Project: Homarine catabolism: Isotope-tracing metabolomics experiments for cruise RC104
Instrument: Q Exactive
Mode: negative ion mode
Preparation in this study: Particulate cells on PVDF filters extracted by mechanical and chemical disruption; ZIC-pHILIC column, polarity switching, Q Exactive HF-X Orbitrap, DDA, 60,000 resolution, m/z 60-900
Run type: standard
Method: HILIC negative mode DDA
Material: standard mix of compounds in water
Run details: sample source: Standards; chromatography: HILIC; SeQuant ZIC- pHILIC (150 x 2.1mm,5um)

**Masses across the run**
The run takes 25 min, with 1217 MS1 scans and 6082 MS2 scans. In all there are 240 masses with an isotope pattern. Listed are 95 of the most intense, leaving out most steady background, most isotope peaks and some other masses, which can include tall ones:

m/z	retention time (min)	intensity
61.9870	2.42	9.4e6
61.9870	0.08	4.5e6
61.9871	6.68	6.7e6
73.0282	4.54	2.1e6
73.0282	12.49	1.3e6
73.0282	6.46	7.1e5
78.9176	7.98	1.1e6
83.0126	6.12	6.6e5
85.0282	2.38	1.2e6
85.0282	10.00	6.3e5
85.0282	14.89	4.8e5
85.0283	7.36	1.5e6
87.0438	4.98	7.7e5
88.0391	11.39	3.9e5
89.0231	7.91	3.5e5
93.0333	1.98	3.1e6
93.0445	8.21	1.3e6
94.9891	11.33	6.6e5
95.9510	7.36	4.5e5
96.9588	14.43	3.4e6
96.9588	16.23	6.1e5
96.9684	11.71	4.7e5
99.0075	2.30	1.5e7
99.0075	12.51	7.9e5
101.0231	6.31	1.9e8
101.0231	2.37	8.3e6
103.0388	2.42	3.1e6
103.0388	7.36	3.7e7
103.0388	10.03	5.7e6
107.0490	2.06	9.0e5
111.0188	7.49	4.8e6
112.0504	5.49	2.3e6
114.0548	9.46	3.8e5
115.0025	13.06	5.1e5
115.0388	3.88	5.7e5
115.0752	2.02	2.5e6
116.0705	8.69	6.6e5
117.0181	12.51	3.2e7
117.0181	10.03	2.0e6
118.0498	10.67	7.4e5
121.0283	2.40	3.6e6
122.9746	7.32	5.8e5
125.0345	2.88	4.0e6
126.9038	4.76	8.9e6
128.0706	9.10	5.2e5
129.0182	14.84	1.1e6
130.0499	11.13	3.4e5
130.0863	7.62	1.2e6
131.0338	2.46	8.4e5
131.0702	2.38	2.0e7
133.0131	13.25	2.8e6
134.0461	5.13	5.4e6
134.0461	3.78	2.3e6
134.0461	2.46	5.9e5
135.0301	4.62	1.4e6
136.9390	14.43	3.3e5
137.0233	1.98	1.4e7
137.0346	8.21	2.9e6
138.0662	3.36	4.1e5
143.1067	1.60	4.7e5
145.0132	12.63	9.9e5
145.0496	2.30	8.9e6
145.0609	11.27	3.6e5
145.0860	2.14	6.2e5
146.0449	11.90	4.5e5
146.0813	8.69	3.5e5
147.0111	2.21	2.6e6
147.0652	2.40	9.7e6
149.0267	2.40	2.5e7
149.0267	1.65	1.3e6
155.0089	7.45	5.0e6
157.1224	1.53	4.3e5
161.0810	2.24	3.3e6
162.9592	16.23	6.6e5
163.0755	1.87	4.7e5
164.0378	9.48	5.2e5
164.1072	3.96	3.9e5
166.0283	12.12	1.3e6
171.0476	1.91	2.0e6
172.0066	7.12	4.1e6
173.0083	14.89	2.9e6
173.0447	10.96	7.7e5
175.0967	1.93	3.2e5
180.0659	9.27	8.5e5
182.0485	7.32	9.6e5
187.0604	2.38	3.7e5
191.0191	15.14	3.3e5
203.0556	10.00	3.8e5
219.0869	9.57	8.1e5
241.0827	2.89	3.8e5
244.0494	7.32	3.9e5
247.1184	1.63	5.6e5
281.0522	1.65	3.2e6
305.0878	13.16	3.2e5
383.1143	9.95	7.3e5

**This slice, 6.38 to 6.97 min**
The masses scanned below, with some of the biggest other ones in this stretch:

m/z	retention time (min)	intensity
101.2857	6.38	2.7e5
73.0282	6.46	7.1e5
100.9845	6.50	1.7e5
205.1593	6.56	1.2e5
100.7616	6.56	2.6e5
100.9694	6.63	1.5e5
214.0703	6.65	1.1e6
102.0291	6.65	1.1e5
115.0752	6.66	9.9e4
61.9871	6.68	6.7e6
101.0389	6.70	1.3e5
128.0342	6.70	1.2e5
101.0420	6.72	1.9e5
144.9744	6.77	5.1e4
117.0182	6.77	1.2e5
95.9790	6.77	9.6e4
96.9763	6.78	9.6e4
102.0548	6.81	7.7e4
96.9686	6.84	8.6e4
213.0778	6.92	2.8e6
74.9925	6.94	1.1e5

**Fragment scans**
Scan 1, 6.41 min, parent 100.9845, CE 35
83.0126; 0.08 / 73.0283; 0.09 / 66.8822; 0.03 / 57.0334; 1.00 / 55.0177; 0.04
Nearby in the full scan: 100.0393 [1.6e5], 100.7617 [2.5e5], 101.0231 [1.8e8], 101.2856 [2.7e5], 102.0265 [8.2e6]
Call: No confident match or formula. The spectrum may be mixed.

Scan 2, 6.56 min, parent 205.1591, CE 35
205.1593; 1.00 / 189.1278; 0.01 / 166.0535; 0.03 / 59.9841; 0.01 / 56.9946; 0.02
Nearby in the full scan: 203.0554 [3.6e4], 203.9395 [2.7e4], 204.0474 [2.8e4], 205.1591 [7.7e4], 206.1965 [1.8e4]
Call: Ion formula probably C14H21O-. A better scan would help confirm this.

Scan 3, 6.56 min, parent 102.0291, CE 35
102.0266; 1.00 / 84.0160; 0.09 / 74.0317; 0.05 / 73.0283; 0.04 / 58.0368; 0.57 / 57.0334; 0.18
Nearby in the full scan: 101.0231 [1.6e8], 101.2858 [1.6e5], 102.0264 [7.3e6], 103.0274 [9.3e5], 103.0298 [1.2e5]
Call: By mass alone: 73.0283 C3H5O2-, 57.0334 C3H5O-.

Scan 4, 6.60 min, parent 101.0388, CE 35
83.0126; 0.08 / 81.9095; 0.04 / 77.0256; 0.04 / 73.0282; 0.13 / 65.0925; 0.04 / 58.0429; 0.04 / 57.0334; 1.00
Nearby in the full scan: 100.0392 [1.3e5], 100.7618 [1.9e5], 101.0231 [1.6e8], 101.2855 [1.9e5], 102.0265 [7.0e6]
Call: Unknown. The spectrum may be mixed.

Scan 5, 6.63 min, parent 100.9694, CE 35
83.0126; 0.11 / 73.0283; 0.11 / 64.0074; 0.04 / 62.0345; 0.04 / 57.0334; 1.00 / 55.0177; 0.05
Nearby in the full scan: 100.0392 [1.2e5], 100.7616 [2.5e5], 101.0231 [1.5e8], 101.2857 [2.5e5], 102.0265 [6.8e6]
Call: No annotation. The spectrum may be mixed.

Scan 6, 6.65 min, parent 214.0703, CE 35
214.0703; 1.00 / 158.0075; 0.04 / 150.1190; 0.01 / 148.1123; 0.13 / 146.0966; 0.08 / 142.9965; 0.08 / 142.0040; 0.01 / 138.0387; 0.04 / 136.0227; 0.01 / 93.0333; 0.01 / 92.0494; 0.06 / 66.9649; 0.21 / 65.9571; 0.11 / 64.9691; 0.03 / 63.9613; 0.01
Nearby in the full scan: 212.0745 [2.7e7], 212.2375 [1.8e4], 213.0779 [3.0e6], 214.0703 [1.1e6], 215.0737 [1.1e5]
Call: Losses from the precursor: C4H8 to 158.0075. By mass alone: 142.9965 C5H3O5-.

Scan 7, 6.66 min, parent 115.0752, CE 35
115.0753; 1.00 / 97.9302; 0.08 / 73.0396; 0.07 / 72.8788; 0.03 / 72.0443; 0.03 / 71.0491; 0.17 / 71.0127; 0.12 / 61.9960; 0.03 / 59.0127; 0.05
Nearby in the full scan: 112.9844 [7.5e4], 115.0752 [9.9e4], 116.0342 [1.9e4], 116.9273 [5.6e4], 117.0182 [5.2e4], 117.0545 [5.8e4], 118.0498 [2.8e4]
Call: Losses from the precursor: C4H8 to 59.0127. C6H11O2-; most likely C6H12O2 as [M-H]-. No structure assigned. A better scan would help confirm this.
Chance of each structure for C6H12O2 [M-H]-: Cyclohexane-1,2-diol, OC1CCCCC1O 0.11 | Butyl acetate, CCCCOC(C)=O 0.04 | 4-methylpent-2-ene-1,2-diol, CC(C)C=C(O)CO 0.03 | other 0.82

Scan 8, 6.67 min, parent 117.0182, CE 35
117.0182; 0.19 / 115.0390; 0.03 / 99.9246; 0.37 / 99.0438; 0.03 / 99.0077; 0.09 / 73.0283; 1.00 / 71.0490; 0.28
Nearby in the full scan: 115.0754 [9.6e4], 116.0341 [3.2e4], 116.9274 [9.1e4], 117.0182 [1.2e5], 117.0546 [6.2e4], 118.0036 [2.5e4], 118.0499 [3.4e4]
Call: Peaks explained: 99.0077 C4H3O3-, 73.0283 C3H5O2-. Composition C4H5O4-; not identified further.

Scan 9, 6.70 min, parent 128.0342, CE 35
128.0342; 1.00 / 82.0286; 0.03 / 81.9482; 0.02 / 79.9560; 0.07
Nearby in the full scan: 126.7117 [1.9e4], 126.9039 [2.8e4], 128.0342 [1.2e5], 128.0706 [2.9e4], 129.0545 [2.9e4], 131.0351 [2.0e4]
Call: Losses from the precursor: CH2O2 to 82.0286. Ion formula probably C5H6NO3-.

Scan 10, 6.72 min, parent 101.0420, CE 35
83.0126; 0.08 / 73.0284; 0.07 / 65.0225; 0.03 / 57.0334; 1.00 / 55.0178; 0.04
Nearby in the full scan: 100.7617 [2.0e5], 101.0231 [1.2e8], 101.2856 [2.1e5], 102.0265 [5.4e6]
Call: No annotation. The spectrum may be mixed.

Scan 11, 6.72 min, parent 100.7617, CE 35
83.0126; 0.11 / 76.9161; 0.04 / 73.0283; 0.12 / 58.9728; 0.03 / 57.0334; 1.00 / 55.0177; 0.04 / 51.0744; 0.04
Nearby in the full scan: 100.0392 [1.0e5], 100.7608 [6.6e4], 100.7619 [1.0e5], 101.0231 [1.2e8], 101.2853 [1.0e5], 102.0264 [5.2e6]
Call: Unknown. The spectrum may be mixed.

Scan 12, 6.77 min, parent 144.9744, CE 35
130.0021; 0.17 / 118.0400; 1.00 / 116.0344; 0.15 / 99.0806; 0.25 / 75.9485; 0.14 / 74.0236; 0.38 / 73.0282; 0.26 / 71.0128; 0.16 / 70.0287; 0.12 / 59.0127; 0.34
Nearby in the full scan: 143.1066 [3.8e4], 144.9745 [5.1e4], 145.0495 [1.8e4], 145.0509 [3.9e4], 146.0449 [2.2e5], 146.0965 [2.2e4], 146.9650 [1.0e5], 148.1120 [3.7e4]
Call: No annotation. The spectrum may be mixed.

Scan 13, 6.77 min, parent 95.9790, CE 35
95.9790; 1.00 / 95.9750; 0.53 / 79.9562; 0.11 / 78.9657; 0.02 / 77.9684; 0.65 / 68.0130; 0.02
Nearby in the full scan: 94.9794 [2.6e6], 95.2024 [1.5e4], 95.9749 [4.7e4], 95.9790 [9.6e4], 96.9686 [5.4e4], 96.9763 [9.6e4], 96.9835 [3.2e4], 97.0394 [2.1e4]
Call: Likely inorganic or metal-containing ion.

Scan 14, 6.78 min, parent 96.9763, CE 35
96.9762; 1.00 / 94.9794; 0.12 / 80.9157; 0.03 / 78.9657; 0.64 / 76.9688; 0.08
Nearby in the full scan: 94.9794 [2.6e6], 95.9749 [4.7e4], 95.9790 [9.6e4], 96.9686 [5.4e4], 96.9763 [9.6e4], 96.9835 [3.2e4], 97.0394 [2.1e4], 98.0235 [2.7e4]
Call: Likely inorganic or metal-containing ion. The spectrum may be mixed.

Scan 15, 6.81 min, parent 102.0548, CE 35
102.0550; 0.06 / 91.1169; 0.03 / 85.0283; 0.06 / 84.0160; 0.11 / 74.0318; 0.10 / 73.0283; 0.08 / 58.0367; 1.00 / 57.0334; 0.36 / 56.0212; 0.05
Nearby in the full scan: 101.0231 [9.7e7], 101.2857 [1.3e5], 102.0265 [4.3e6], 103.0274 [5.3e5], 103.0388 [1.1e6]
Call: Losses from the precursor: CH3NO to 57.0334. Fragment formulas: 73.0283 C3H5O2-, 57.0334 C3H5O-. Ion formula probably C4H8NO2-. The spectrum may be mixed.

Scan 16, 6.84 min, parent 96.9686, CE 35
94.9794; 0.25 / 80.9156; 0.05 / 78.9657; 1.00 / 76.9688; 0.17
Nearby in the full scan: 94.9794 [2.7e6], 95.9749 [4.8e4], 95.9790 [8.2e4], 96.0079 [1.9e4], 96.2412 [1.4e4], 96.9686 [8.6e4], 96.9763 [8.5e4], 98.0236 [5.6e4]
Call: Likely inorganic or metal-containing ion.

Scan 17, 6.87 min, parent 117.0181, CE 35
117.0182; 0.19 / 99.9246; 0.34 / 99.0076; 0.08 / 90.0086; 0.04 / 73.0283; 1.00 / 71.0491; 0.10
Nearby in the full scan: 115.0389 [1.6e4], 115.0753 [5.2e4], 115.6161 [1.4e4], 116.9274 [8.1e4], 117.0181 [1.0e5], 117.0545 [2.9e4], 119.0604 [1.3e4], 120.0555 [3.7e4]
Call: Peaks explained: 99.0076 C4H3O3-, 73.0283 C3H5O2-. Composition C4H5O4-; not identified further.

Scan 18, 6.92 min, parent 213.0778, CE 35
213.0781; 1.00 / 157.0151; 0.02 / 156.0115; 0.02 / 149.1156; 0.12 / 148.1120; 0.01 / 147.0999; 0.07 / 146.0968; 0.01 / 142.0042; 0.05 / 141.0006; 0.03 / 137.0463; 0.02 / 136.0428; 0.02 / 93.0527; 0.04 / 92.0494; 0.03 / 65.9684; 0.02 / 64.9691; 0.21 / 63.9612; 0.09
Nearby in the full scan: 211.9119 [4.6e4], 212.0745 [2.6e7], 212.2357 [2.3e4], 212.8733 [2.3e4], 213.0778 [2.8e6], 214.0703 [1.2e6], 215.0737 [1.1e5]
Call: By mass alone: 149.1156 C7H17O3-, 148.1120 C10H14N-.

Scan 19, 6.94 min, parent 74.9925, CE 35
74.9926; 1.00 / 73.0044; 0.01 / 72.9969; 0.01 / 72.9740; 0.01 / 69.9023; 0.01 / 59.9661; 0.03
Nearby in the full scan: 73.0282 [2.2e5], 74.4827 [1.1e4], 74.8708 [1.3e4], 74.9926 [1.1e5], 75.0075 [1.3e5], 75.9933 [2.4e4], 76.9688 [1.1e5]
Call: Likely inorganic or metal-containing ion. The spectrum may be mixed.

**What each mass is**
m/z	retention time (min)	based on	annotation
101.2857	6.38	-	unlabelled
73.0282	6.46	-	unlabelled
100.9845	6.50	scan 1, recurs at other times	unlabelled (perhaps background, or a peak's tail)
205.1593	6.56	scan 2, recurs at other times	tentatively C14H21O- (perhaps background, or a peak's tail)
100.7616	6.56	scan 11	unlabelled
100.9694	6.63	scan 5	unlabelled
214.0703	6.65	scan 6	unlabelled
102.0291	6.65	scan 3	unlabelled
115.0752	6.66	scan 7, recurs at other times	probably C6H12O2 [M-H]- (perhaps background, or a peak's tail)
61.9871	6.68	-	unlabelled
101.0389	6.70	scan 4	unlabelled
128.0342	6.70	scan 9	tentatively C5H6NO3-
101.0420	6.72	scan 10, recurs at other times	unlabelled (perhaps background, or a peak's tail)
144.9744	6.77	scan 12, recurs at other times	unlabelled (perhaps background, or a peak's tail)
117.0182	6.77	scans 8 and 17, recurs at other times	C4H5O4- (perhaps background, or a peak's tail)
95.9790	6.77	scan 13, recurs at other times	probably an inorganic or metal-containing ion (perhaps background, or a peak's tail)
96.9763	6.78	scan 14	probably an inorganic or metal-containing ion
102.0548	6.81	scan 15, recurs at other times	tentatively C4H8NO2- (the spectrum may be mixed) (perhaps background, or a peak's tail)
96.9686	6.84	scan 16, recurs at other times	probably an inorganic or metal-containing ion (perhaps background, or a peak's tail)
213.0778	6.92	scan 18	unlabelled
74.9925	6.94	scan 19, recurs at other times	probably an inorganic or metal-containing ion (perhaps background, or a peak's tail)